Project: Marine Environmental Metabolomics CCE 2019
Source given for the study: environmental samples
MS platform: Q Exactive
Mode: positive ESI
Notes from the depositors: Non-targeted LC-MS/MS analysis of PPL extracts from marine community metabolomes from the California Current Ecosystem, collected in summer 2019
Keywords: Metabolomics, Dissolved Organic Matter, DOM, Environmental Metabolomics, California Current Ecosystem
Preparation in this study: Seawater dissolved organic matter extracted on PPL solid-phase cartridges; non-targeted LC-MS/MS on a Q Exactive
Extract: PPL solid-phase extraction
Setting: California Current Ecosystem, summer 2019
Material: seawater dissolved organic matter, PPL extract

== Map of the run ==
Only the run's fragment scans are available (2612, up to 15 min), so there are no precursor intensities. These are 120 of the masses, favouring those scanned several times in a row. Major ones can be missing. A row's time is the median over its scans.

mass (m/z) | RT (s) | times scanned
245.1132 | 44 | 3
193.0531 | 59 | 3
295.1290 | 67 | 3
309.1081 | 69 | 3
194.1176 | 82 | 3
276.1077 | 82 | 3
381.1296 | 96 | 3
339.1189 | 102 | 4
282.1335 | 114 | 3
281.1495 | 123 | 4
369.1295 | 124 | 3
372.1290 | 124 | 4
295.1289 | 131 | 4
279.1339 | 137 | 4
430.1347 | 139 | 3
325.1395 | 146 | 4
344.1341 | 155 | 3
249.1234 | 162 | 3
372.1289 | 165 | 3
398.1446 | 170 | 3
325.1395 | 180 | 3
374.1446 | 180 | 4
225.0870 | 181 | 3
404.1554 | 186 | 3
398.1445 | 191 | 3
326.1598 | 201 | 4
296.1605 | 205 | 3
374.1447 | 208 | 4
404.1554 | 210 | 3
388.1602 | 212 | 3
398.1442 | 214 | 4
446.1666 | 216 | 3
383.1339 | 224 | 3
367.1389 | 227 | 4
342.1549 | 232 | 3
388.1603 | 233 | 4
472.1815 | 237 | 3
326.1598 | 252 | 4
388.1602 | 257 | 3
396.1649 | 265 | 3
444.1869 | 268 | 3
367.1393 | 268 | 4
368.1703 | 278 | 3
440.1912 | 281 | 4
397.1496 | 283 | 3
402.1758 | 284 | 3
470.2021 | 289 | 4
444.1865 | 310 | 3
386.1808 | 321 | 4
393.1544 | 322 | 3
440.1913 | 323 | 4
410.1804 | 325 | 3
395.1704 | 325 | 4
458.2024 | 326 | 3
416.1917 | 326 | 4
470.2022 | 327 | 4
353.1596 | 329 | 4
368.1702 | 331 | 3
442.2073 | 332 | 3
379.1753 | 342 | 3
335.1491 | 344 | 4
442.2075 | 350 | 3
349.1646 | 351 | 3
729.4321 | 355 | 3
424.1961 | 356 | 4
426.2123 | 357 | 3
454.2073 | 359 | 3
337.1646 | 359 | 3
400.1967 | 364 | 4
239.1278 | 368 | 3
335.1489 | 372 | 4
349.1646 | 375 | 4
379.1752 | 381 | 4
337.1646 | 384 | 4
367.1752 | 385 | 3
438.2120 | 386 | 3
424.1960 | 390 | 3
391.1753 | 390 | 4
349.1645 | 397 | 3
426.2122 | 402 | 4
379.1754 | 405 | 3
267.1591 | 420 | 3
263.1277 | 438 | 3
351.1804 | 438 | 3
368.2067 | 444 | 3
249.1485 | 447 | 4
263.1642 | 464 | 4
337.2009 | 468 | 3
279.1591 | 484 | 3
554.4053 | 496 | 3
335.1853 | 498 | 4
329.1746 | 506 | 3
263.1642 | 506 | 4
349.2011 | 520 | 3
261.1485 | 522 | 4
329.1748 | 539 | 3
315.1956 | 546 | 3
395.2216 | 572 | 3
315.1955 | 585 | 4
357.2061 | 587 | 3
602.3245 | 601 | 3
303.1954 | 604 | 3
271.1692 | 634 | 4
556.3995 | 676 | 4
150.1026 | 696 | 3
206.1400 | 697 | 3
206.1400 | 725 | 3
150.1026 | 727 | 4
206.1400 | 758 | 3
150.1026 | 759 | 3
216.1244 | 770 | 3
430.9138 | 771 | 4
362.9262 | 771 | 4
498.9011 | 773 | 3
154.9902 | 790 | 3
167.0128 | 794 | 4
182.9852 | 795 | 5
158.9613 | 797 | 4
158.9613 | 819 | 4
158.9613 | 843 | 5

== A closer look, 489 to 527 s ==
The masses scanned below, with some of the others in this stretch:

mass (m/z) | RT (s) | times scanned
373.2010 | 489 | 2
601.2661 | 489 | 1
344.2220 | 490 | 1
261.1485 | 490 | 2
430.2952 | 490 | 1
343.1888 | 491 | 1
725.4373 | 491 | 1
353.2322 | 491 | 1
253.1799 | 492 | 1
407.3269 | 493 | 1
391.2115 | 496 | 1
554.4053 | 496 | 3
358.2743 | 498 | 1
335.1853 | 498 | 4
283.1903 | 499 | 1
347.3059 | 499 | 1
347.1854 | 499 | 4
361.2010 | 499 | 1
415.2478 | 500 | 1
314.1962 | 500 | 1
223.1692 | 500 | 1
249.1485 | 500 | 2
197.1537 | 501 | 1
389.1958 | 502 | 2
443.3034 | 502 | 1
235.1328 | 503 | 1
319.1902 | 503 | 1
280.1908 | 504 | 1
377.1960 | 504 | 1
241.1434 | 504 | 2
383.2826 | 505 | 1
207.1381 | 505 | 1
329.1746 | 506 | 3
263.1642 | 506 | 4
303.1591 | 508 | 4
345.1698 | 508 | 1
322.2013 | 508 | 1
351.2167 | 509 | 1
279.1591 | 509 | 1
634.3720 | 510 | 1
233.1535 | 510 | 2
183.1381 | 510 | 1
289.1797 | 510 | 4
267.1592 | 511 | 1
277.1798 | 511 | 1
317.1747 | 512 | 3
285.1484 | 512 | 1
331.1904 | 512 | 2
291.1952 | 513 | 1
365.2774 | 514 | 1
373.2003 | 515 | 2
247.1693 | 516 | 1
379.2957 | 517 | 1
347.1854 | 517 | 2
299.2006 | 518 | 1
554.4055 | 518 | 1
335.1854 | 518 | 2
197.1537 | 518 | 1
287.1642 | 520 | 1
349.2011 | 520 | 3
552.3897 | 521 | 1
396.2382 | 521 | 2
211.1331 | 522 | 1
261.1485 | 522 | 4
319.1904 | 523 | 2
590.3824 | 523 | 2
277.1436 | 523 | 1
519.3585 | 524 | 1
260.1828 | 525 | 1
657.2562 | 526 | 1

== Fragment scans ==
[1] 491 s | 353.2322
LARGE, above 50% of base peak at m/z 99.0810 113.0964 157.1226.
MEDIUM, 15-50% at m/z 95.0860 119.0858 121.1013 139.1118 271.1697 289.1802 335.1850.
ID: Ion C20H33O5+, likely [M+H]+ of C20H32O5; structure open.
Annotated peaks:
  95.0860 C7H11+
  99.0810 C6H11O+
  113.0964 C7H13O+
  119.0858 C9H11+
  139.1118 C9H15O+
  157.1226 C9H17O2+ (loss of C11H16O3)
  271.1697 C18H23O2+
  289.1802 C18H25O3+

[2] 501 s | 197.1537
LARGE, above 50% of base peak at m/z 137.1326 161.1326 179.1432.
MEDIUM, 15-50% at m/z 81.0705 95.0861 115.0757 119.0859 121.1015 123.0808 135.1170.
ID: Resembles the [M+H-H2O]+ spectrum of 3-hydroxylauric acid (CCCCCCCCCC(O)CC(=O)O, m/z 199.1693); the precursor differs by -H2. That gives C12H21O2+. The scaffold is a hypothesis.
Annotated peaks:
  81.0705 C6H9+ (loss of C6H12O2)
  95.0861 C7H11+ (loss of C5H10O2)
  115.0757 C6H11O2+ (loss of C6H10)
  119.0859 C9H11+
  123.0808 C8H11O+ (loss of C4H10O)
  135.1170 C10H15+ (loss of C2H6O2)
  137.1326 C10H17+ (loss of C2H4O2)
  161.1326 C12H17+ (loss of 2 H2O)
  179.1432 C12H19O+ (loss of H2O)

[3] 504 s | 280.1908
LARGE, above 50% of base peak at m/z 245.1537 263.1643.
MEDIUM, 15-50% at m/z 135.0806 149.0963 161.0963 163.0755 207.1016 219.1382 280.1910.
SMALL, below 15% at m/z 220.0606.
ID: The ion is C16H26NO3+.
Annotated peaks:
  135.0806 C9H11O+ (loss of C7H15NO2)
  149.0963 C10H13O+ (loss of C6H13NO2)
  163.0755 C10H11O2+ (loss of C6H15NO)
  207.1016 C12H15O3+ (loss of C4H11N)
  219.1382 C14H19O2+ (loss of C2H7NO)
  245.1537 C16H21O2+ (loss of H2O + NH3)
  263.1643 C16H23O3+ (loss of NH3)
  280.1910 C16H26NO3+ (precursor)

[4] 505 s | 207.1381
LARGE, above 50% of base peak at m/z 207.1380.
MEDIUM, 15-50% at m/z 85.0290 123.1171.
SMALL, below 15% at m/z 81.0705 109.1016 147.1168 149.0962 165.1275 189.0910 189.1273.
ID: The ion is C13H19O2+.
Annotated peaks:
  81.0705 C6H9+ (loss of C7H10O2)
  85.0290 C4H5O2+ (loss of C9H14)
  109.1016 C8H13+ (loss of C5H6O2)
  123.1171 C9H15+ (loss of C4H4O2)
  147.1168 C11H15+ (loss of C2H4O2)
  149.0962 C10H13O+ (loss of C3H6O)
  165.1275 C11H17O+ (loss of C2H2O)
  189.1273 C13H17O+ (loss of H2O)
  207.1380 C13H19O2+ (precursor)

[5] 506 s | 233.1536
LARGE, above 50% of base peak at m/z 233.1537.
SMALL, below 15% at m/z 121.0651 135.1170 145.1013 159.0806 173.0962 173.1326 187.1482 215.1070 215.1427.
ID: The ion is C15H21O2+.
Annotated peaks:
  121.0651 C8H9O+ (loss of C7H12O)
  135.1170 C10H15+ (loss of C5H6O2)
  159.0806 C11H11O+ (loss of C4H10O)
  173.1326 C13H17+ (loss of C2H4O2)
  187.1482 C14H19+ (loss of CH2O2)
  215.1427 C15H19O+ (loss of H2O)
  233.1537 C15H21O2+ (precursor)

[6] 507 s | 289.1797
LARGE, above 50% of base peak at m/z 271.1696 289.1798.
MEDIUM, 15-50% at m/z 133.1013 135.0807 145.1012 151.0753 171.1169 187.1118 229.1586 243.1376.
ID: The ion is C18H25O3+.
Annotated peaks:
  135.0807 C9H11O+ (loss of C9H14O2)
  151.0753 C9H11O2+ (loss of C9H14O)
  171.1169 C13H15+ (loss of C5H10O3)
  187.1118 C13H15O+ (loss of C5H10O2)
  229.1586 C16H21O+ (loss of C2H4O2)
  243.1376 C16H19O2+ (loss of C2H6O)
  271.1696 C18H23O2+ (loss of H2O)
  289.1798 C18H25O3+ (precursor)

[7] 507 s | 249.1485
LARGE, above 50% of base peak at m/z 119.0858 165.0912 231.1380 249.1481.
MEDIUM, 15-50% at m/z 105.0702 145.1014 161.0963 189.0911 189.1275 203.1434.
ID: The ion is C15H21O3+.
Annotated peaks:
  105.0702 C8H9+ (loss of C7H12O3)
  119.0858 C9H11+ (loss of C6H10O3)
  165.0912 C10H13O2+ (loss of C5H8O)
  189.0911 C12H13O2+ (loss of C3H8O)
  189.1275 C13H17O+ (loss of C2H4O2)
  203.1434 C14H19O+ (loss of CH2O2)
  231.1380 C15H19O2+ (loss of H2O)
  249.1481 C15H21O3+ (precursor)

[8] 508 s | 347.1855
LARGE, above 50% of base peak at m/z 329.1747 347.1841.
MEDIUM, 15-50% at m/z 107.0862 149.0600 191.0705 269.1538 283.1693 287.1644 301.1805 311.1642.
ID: The ion is C20H27O5+.
Annotated peaks:
  107.0862 C8H11+
  149.0600 C9H9O2+ (loss of C11H18O3)
  191.0705 C11H11O3+ (loss of C9H16O2)
  269.1538 C18H21O2+ (loss of C2H6O3)
  283.1693 C19H23O2+ (loss of CH2O2 + H2O)
  287.1644 C18H23O3+ (loss of C2H4O2)
  301.1805 C19H25O3+ (loss of CH2O2)
  311.1642 C20H23O3+ (loss of 2 H2O)
  329.1747 C20H25O4+ (loss of H2O)
  347.1841 C20H27O5+ (precursor)

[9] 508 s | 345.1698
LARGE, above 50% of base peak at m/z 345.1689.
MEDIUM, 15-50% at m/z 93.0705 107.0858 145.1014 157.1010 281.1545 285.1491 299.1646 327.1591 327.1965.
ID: The ion is C20H25O5+.
Annotated peaks:
  93.0705 C7H9+
  107.0858 C8H11+
  281.1545 C19H21O2+ (loss of CH2O2 + H2O)
  285.1491 C18H21O3+ (loss of C2H4O2)
  299.1646 C19H23O3+ (loss of CH2O2)
  327.1591 C20H23O4+ (loss of H2O)
  345.1689 C20H25O5+ (precursor)

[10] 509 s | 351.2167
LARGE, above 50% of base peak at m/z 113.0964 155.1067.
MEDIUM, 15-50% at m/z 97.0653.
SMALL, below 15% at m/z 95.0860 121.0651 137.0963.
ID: The ion is C20H31O5+.
Annotated peaks:
  95.0860 C7H11+
  97.0653 C6H9O+
  113.0964 C7H13O+
  121.0651 C8H9O+
  155.1067 C9H15O2+ (loss of C11H16O3)

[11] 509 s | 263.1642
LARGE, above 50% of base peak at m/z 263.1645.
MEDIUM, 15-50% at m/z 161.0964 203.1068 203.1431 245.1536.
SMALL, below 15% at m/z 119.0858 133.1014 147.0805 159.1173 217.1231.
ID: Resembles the [M+H]+ spectrum of Damsin (C=C1C(=O)OC2C1CCC(C)C1CCC(=O)C12C, m/z 249.1485); the precursor differs by +CH2. Formula C16H22O3, [M+H]+. The link is tentative.
Annotated peaks:
  119.0858 C9H11+ (loss of C7H12O3)
  147.0805 C10H11O+ (loss of C6H12O2)
  203.1068 C13H15O2+ (loss of C3H8O)
  203.1431 C14H19O+ (loss of C2H4O2)
  245.1536 C16H21O2+ (loss of H2O)
  263.1645 C16H23O3+ (precursor)

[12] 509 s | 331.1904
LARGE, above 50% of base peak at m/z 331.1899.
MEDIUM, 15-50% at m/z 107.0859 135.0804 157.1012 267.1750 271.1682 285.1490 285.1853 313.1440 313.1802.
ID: The ion is C20H27O4+.
Annotated peaks:
  107.0859 C8H11+
  135.0804 C9H11O+ (loss of C11H16O3)
  267.1750 C19H23O+ (loss of CH2O2 + H2O)
  285.1490 C18H21O3+ (loss of C2H6O)
  285.1853 C19H25O2+ (loss of CH2O2)
  313.1802 C20H25O3+ (loss of H2O)
  331.1899 C20H27O4+ (precursor)

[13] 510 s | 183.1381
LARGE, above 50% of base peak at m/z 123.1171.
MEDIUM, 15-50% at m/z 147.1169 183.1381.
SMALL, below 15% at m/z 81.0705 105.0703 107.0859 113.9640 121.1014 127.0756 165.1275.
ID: Ion C11H19O2+, likely [M+H]+ of C11H18O2; structure open.
Structure candidates for C11H18O2 [M+H]+, most likely first:
  CC1(C)CCCC2(C)OC(=O)CC12: 0.09
  6-(3-hexenyl)tetrahydro-2H-pyran-2-one, CCC=CCCC1CCCC(=O)O1: 0.07
  something else: 0.84
Annotated peaks:
  81.0705 C6H9+ (loss of C5H10O2)
  105.0703 C8H9+
  123.1171 C9H15+ (loss of C2H4O2)
  127.0756 C7H11O2+ (loss of C4H8)
  147.1169 C11H15+ (loss of 2 H2O)
  165.1275 C11H17O+ (loss of H2O)
  183.1381 C11H19O2+ (precursor)

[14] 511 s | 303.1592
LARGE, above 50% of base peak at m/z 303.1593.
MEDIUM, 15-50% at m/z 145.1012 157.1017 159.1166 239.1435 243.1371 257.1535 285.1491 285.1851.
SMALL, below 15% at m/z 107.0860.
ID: The ion is C18H23O4+.
Annotated peaks:
  107.0860 C8H11+ (loss of C10H12O4)
  239.1435 C17H19O+ (loss of CH2O2 + H2O)
  257.1535 C17H21O2+ (loss of CH2O2)
  285.1491 C18H21O3+ (loss of H2O)
  303.1593 C18H23O4+ (precursor)

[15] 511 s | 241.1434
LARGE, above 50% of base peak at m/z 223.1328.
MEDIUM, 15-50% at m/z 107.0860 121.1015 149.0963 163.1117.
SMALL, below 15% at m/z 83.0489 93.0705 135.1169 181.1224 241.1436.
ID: Level 3: related to the [M+H]+ ion of 2-((1S)-1-Hydroxypentyl)-4-methoxy-2,3-dihydropyran-6-one, CCCCC(O)C1CC(OC)=CC(=O)O1, with +C2H2 (+26.0157 Da). Formula C13H20O4, [M+H]+. The scaffold is a hypothesis.
Annotated peaks:
  93.0705 C7H9+ (loss of C6H12O4)
  107.0860 C8H11+ (loss of C5H10O4)
  135.1169 C10H15+ (loss of C3H6O4)
  149.0963 C10H13O+ (loss of C3H8O3)
  163.1117 C11H15O+ (loss of C2H6O3)
  181.1224 C11H17O2+ (loss of C2H4O2)
  223.1328 C13H19O3+ (loss of H2O)
  241.1436 C13H21O4+ (precursor)

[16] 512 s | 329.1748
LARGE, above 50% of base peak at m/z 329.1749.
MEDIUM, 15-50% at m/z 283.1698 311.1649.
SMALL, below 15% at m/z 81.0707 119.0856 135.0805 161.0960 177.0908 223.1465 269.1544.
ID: The ion is C20H25O4+.
Annotated peaks:
  81.0707 C6H9+
  119.0856 C9H11+
  135.0805 C9H11O+ (loss of C11H14O3)
  177.0908 C11H13O2+ (loss of C9H12O2)
  269.1544 C18H21O2+ (loss of C2H4O2)
  283.1698 C19H23O2+ (loss of CH2O2)
  311.1649 C20H23O3+ (loss of H2O)
  329.1749 C20H25O4+ (precursor)

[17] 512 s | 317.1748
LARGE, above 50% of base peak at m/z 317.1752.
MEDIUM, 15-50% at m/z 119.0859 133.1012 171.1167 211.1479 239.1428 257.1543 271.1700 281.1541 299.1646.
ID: The ion is C19H25O4+.
Annotated peaks:
  119.0859 C9H11+ (loss of C10H14O4)
  171.1167 C13H15+ (loss of C6H10O4)
  211.1479 C16H19+ (loss of C3H6O4)
  239.1428 C17H19O+ (loss of C2H6O3)
  257.1543 C17H21O2+ (loss of C2H4O2)
  271.1700 C18H23O2+ (loss of CH2O2)
  281.1541 C19H21O2+ (loss of 2 H2O)
  299.1646 C19H23O3+ (loss of H2O)
  317.1752 C19H25O4+ (precursor)

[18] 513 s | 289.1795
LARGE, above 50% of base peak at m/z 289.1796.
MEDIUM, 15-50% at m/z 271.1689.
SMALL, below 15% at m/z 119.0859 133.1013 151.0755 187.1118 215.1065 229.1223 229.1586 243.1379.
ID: The ion is C18H25O3+.
Annotated peaks:
  119.0859 C9H11+ (loss of C9H14O3)
  151.0755 C9H11O2+ (loss of C9H14O)
  187.1118 C13H15O+ (loss of C5H10O2)
  215.1065 C14H15O2+ (loss of C4H10O)
  229.1223 C15H17O2+ (loss of C3H8O)
  229.1586 C16H21O+ (loss of C2H4O2)
  243.1379 C16H19O2+ (loss of C2H6O)
  271.1689 C18H23O2+ (loss of H2O)
  289.1796 C18H25O3+ (precursor)

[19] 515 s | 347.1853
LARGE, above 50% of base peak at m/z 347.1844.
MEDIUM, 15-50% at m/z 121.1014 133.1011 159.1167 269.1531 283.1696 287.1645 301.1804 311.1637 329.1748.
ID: The ion is C20H27O5+.
Annotated peaks:
  283.1696 C19H23O2+ (loss of CH2O2 + H2O)
  287.1645 C18H23O3+ (loss of C2H4O2)
  301.1804 C19H25O3+ (loss of CH2O2)
  329.1748 C20H25O4+ (loss of H2O)
  347.1844 C20H27O5+ (precursor)

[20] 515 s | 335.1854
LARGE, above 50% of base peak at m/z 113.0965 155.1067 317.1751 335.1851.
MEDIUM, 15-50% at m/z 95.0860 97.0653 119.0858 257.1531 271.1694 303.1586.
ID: The ion is C19H27O5+.
Annotated peaks:
  95.0860 C7H11+
  97.0653 C6H9O+
  113.0965 C7H13O+
  119.0858 C9H11+
  155.1067 C9H15O2+ (loss of C10H12O3)
  271.1694 C18H23O2+ (loss of CH2O2 + H2O)
  317.1751 C19H25O4+ (loss of H2O)
  335.1851 C19H27O5+ (precursor)

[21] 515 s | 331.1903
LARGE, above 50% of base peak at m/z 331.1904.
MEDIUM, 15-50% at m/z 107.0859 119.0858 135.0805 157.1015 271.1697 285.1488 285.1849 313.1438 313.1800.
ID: The ion is C20H27O4+.
Annotated peaks:
  107.0859 C8H11+
  119.0858 C9H11+
  135.0805 C9H11O+ (loss of C11H16O3)
  271.1697 C18H23O2+ (loss of C2H4O2)
  285.1488 C18H21O3+ (loss of C2H6O)
  285.1849 C19H25O2+ (loss of CH2O2)
  313.1800 C20H25O3+ (loss of H2O)
  331.1904 C20H27O4+ (precursor)

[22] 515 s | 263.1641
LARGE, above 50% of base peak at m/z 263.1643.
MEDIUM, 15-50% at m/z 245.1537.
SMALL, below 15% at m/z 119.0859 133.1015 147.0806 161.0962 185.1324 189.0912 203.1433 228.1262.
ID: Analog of Damsin (C=C1C(=O)OC2C1CCC(C)C1CCC(=O)C12C); mass difference +14.0157, +CH2. That gives C16H22O3 ([M+H]+). The scaffold is a hypothesis.
Annotated peaks:
  119.0859 C9H11+ (loss of C7H12O3)
  147.0806 C10H11O+ (loss of C6H12O2)
  185.1324 C14H17+ (loss of C2H6O3)
  189.0912 C12H13O2+ (loss of C4H10O)
  203.1433 C14H19O+ (loss of C2H4O2)
  245.1537 C16H21O2+ (loss of H2O)
  263.1643 C16H23O3+ (precursor)

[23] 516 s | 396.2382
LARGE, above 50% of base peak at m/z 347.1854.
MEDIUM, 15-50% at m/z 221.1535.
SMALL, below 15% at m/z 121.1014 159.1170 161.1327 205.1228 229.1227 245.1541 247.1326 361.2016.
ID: Ion C21H34NO6+, likely [M+NH4]+ of C21H30O6; structure open.
Annotated peaks:
  161.1327 C12H17+
  205.1228 C13H17O2+ (loss of C8H17NO4)
  221.1535 C14H21O2+ (loss of C7H13NO4)
  245.1541 C16H21O2+ (loss of C5H13NO4)
  247.1326 C15H19O3+ (loss of C6H15NO3)
  347.1854 C20H27O5+
  361.2016 C21H29O5+ (loss of H2O + NH3)

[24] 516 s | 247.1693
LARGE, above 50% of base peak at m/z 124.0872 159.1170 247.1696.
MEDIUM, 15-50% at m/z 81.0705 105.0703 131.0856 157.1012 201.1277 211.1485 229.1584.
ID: The ion is C16H23O2+.
Annotated peaks:
  81.0705 C6H9+ (loss of C10H14O2)
  105.0703 C8H9+ (loss of C8H14O2)
  131.0856 C10H11+ (loss of C6H12O2)
  201.1277 C14H17O+ (loss of C2H6O)
  211.1485 C16H19+ (loss of 2 H2O)
  229.1584 C16H21O+ (loss of H2O)
  247.1696 C16H23O2+ (precursor)

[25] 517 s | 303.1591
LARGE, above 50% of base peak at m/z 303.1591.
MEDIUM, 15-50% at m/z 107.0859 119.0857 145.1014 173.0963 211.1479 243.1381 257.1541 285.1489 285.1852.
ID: The ion is C18H23O4+.
Annotated peaks:
  107.0859 C8H11+ (loss of C10H12O4)
  119.0857 C9H11+ (loss of C9H12O4)
  211.1479 C16H19+ (loss of C2H4O4)
  243.1381 C16H19O2+ (loss of C2H4O2)
  257.1541 C17H21O2+ (loss of CH2O2)
  285.1489 C18H21O3+ (loss of H2O)
  303.1591 C18H23O4+ (precursor)

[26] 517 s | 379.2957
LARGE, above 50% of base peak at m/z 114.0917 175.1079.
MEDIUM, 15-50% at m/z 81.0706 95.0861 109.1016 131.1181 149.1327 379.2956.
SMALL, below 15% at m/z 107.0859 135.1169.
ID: Ion C22H39N2O3+, likely [M+H]+ of C22H38N2O3; structure open.
Annotated peaks:
  81.0706 C6H9+
  95.0861 C7H11+
  107.0859 C8H11+
  109.1016 C8H13+
  114.0917 C6H12NO+
  131.1181 C6H15N2O+
  135.1169 C10H15+
  149.1327 C11H17+
  175.1079 C7H15N2O3+
  379.2956 C22H39N2O3+ (precursor)

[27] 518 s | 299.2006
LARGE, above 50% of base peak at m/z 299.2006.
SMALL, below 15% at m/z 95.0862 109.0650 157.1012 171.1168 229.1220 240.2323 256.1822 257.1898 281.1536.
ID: The ion is C20H27O2+.
Annotated peaks:
  95.0862 C7H11+
  109.0650 C7H9O+ (loss of C13H18O)
  171.1168 C13H15+ (loss of C7H12O2)
  229.1220 C15H17O2+ (loss of C5H10)
  256.1822 C18H24O+•
  257.1898 C18H25O+ (loss of C2H2O)
  299.2006 C20H27O2+ (precursor)

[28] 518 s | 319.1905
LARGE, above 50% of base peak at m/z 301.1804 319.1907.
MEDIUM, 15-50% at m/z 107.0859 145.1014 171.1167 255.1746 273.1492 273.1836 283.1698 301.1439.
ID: The ion is C19H27O4+.
Annotated peaks:
  107.0859 C8H11+
  171.1167 C13H15+ (loss of C6H12O4)
  255.1746 C18H23O+ (loss of CH2O2 + H2O)
  273.1492 C17H21O3+ (loss of C2H6O)
  283.1698 C19H23O2+ (loss of 2 H2O)
  301.1804 C19H25O3+ (loss of H2O)
  319.1907 C19H27O4+ (precursor)

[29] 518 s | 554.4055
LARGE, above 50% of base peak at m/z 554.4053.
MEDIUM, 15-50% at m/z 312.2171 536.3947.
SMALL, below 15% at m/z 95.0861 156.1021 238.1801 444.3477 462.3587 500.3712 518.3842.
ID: The ion is C31H56NO7+.
Annotated peaks:
  95.0861 C7H11+
  156.1021 C8H14NO2+
  238.1801 C14H24NO2+
  312.2171 C17H30NO4+
  444.3477 C28H46NO3+
  462.3587 C28H48NO4+ (loss of C3H8O3)
  518.3842 C31H52NO5+ (loss of 2 H2O)
  536.3947 C31H54NO6+ (loss of H2O)
  554.4053 C31H56NO7+ (precursor)

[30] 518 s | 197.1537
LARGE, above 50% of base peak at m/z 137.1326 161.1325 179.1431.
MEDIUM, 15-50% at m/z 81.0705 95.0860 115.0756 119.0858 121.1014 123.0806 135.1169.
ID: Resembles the [M+H-H2O]+ spectrum of 3-hydroxylauric acid (CCCCCCCCCC(O)CC(=O)O, m/z 199.1693); the precursor differs by -H2. Ion formula C12H21O2+. The scaffold is a hypothesis.
Annotated peaks:
  81.0705 C6H9+ (loss of C6H12O2)
  95.0860 C7H11+ (loss of C5H10O2)
  115.0756 C6H11O2+ (loss of C6H10)
  119.0858 C9H11+
  123.0806 C8H11O+ (loss of C4H10O)
  135.1169 C10H15+ (loss of C2H6O2)
  137.1326 C10H17+ (loss of C2H4O2)
  161.1325 C12H17+ (loss of 2 H2O)
  179.1431 C12H19O+ (loss of H2O)

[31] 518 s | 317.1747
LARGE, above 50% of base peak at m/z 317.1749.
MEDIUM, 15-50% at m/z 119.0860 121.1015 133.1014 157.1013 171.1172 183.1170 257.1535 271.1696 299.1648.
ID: The ion is C19H25O4+.
Annotated peaks:
  119.0860 C9H11+ (loss of C10H14O4)
  171.1172 C13H15+ (loss of C6H10O4)
  183.1170 C14H15+ (loss of C5H10O4)
  257.1535 C17H21O2+ (loss of C2H4O2)
  271.1696 C18H23O2+ (loss of CH2O2)
  299.1648 C19H23O3+ (loss of H2O)
  317.1749 C19H25O4+ (precursor)

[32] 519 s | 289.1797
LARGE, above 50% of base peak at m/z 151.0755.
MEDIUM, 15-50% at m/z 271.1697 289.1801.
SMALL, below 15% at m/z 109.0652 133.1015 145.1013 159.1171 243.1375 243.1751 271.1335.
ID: The ion is C18H25O3+.
Annotated peaks:
  109.0652 C7H9O+ (loss of C11H16O2)
  151.0755 C9H11O2+ (loss of C9H14O)
  243.1375 C16H19O2+ (loss of C2H6O)
  243.1751 C17H23O+ (loss of CH2O2)
  271.1697 C18H23O2+ (loss of H2O)
  289.1801 C18H25O3+ (precursor)

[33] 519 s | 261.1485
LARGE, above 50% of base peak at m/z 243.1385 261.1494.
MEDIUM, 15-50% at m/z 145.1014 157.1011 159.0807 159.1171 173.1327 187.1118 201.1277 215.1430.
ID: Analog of parthenolide (C=C1C(=O)OC2C1CCC(C)=CCCC1(C)OC21); mass difference +12.0000, +C. Formula C16H20O3, [M+H]+. The scaffold is a hypothesis.
Annotated peaks:
  159.0807 C11H11O+ (loss of C5H10O2)
  173.1327 C13H17+ (loss of C3H4O3)
  187.1118 C13H15O+ (loss of C3H6O2)
  201.1277 C14H17O+ (loss of C2H4O2)
  215.1430 C15H19O+ (loss of CH2O2)
  243.1385 C16H19O2+ (loss of H2O)
  261.1494 C16H21O3+ (precursor)

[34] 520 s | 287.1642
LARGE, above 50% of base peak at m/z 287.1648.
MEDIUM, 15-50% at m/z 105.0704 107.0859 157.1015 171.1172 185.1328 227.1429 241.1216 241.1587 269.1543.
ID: The ion is C18H23O3+.
Annotated peaks:
  105.0704 C8H9+ (loss of C10H14O3)
  107.0859 C8H11+ (loss of C10H12O3)
  171.1172 C13H15+ (loss of C5H8O3)
  185.1328 C14H17+ (loss of C4H6O3)
  227.1429 C16H19O+ (loss of C2H4O2)
  241.1587 C17H21O+ (loss of CH2O2)
  269.1543 C18H21O2+ (loss of H2O)
  287.1648 C18H23O3+ (precursor)

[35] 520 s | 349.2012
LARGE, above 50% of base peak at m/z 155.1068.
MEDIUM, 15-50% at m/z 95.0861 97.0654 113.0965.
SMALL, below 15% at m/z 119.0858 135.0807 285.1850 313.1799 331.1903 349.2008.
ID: Ion C20H29O5+, likely [M+H]+ of C20H28O5; structure open.
Annotated peaks:
  95.0861 C7H11+
  97.0654 C6H9O+
  113.0965 C7H13O+
  119.0858 C9H11+
  135.0807 C9H11O+
  155.1068 C9H15O2+ (loss of C11H14O3)
  285.1850 C19H25O2+ (loss of CH2O2 + H2O)
  313.1799 C20H25O3+ (loss of 2 H2O)
  331.1903 C20H27O4+ (loss of H2O)
  349.2008 C20H29O5+ (precursor)

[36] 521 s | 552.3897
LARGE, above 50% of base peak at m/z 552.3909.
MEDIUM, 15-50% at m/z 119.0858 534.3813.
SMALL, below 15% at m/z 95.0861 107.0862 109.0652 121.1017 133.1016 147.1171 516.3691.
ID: Ion C31H54NO7+, likely [M+H]+ of C31H53NO7; structure open.
Annotated peaks:
  95.0861 C7H11+
  107.0862 C8H11+
  109.0652 C7H9O+
  119.0858 C9H11+
  147.1171 C11H15+
  516.3691 C31H50NO5+ (loss of 2 H2O)
  534.3813 C31H52NO6+ (loss of H2O)
  552.3909 C31H54NO7+ (precursor)

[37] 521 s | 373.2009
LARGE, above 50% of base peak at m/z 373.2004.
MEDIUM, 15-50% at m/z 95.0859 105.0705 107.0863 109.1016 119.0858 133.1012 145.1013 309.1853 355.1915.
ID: The ion is C22H29O5+.
Annotated peaks:
  95.0859 C7H11+
  105.0705 C8H9+
  107.0863 C8H11+
  109.1016 C8H13+
  119.0858 C9H11+
  309.1853 C21H25O2+ (loss of CH2O2 + H2O)
  355.1915 C22H27O4+ (loss of H2O)
  373.2004 C22H29O5+ (precursor)

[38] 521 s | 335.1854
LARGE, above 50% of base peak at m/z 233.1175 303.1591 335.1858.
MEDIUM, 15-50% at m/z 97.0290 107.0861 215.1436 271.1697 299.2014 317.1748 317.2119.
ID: The ion is C19H27O5+.
Annotated peaks:
  97.0290 C5H5O2+
  107.0861 C8H11+
  215.1436 C15H19O+ (loss of C4H8O4)
  233.1175 C14H17O3+ (loss of C5H10O2)
  271.1697 C18H23O2+ (loss of CH2O2 + H2O)
  303.1591 C18H23O4+ (loss of CH4O)
  317.1748 C19H25O4+ (loss of H2O)
  335.1858 C19H27O5+ (precursor)

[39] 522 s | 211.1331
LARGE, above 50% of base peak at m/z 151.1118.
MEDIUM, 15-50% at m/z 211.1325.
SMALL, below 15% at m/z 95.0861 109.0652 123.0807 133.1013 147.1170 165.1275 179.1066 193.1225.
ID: Ion C12H19O3+, likely [M+H]+ of C12H18O3; structure open.
Structure candidates for C12H18O3 [M+H]+, most likely first:
  Jasmonic acid, CCC=CCC1C(=O)CCC1CC(=O)O: 0.21
  CCCc1oc(CCC(=O)O)c(C)c1C (in silico): 0.09
  something else: 0.70
Annotated peaks:
  109.0652 C7H9O+ (loss of C5H10O2)
  123.0807 C8H11O+ (loss of C4H8O2)
  151.1118 C10H15O+ (loss of C2H4O2)
  165.1275 C11H17O+ (loss of CH2O2)
  193.1225 C12H17O2+ (loss of H2O)
  211.1325 C12H19O3+ (precursor)

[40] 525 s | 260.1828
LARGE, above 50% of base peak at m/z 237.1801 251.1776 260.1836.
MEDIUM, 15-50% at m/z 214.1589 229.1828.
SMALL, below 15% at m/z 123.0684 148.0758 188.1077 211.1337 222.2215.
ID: Formula: undetermined. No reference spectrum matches.

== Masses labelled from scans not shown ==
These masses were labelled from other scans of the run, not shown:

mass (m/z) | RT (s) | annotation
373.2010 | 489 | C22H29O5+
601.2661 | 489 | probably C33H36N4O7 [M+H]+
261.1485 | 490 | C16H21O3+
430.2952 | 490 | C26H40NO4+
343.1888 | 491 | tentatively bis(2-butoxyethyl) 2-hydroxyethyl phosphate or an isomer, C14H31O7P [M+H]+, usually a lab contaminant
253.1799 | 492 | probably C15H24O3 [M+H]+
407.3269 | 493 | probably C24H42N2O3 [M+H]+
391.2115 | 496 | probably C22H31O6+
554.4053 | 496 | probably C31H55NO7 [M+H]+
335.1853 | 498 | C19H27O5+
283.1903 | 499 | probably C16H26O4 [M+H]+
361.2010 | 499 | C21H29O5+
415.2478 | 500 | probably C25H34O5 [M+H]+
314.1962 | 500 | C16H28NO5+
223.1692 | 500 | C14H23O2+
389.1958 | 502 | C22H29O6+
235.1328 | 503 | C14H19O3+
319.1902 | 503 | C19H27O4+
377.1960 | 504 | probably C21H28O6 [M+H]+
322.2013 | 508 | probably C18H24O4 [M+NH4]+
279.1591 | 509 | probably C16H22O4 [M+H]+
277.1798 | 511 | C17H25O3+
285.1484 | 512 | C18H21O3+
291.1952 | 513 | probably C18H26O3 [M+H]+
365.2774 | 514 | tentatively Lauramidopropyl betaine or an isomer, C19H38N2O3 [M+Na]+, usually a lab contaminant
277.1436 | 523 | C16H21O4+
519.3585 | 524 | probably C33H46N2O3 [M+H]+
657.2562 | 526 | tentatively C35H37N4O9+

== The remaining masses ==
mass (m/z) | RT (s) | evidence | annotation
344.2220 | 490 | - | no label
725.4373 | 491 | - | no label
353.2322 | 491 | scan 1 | probably C20H32O5 [M+H]+
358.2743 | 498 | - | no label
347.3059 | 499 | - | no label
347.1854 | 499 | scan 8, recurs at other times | C20H27O5+ (perhaps background, or a peak's tail)
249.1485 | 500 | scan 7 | C15H21O3+
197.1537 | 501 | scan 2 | C12H21O2+
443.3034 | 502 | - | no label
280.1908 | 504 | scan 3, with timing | probably [M+NH4]+ of the molecule that gives 263.1642 (C16H22O3)
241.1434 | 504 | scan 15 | probably C13H20O4 [M+H]+
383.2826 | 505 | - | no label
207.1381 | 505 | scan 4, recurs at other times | C13H19O2+ (perhaps background, or a peak's tail)
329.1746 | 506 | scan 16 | C20H25O4+
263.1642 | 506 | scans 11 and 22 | probably C16H22O3 [M+H]+
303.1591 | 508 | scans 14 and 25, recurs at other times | C18H23O4+ (perhaps background, or a peak's tail)
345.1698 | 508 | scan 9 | C20H25O5+
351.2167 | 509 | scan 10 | C20H31O5+
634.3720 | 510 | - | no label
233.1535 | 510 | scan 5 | C15H21O2+
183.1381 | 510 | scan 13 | probably C11H18O2 [M+H]+
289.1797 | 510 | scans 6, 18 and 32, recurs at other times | C18H25O3+ (perhaps background, or a peak's tail)
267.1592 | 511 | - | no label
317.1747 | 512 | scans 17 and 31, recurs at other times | C19H25O4+ (perhaps background, or a peak's tail)
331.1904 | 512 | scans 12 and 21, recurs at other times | C20H27O4+ (perhaps background, or a peak's tail)
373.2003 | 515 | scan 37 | C22H29O5+
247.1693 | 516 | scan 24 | C16H23O2+
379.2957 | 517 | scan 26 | probably C22H38N2O3 [M+H]+
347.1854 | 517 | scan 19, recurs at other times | C20H27O5+ (perhaps background, or a peak's tail)
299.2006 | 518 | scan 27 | C20H27O2+
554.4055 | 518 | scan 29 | C31H56NO7+
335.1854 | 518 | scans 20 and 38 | C19H27O5+
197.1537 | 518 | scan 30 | C12H21O2+
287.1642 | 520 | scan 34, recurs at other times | C18H23O3+ (perhaps background, or a peak's tail)
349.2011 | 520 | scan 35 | probably C20H28O5 [M+H]+
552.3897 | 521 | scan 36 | probably C31H53NO7 [M+H]+
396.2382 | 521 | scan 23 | probably C21H30O6 [M+NH4]+
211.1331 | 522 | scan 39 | probably C12H18O3 [M+H]+
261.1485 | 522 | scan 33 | probably C16H20O3 [M+H]+
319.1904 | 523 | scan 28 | C19H27O4+
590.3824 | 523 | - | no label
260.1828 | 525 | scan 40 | no label

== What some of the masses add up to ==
- At 506 s, 2 masses probably come from one molecule, C16H22O3: 263.1642 [M+H]+ and 280.1908 [M+NH4]+.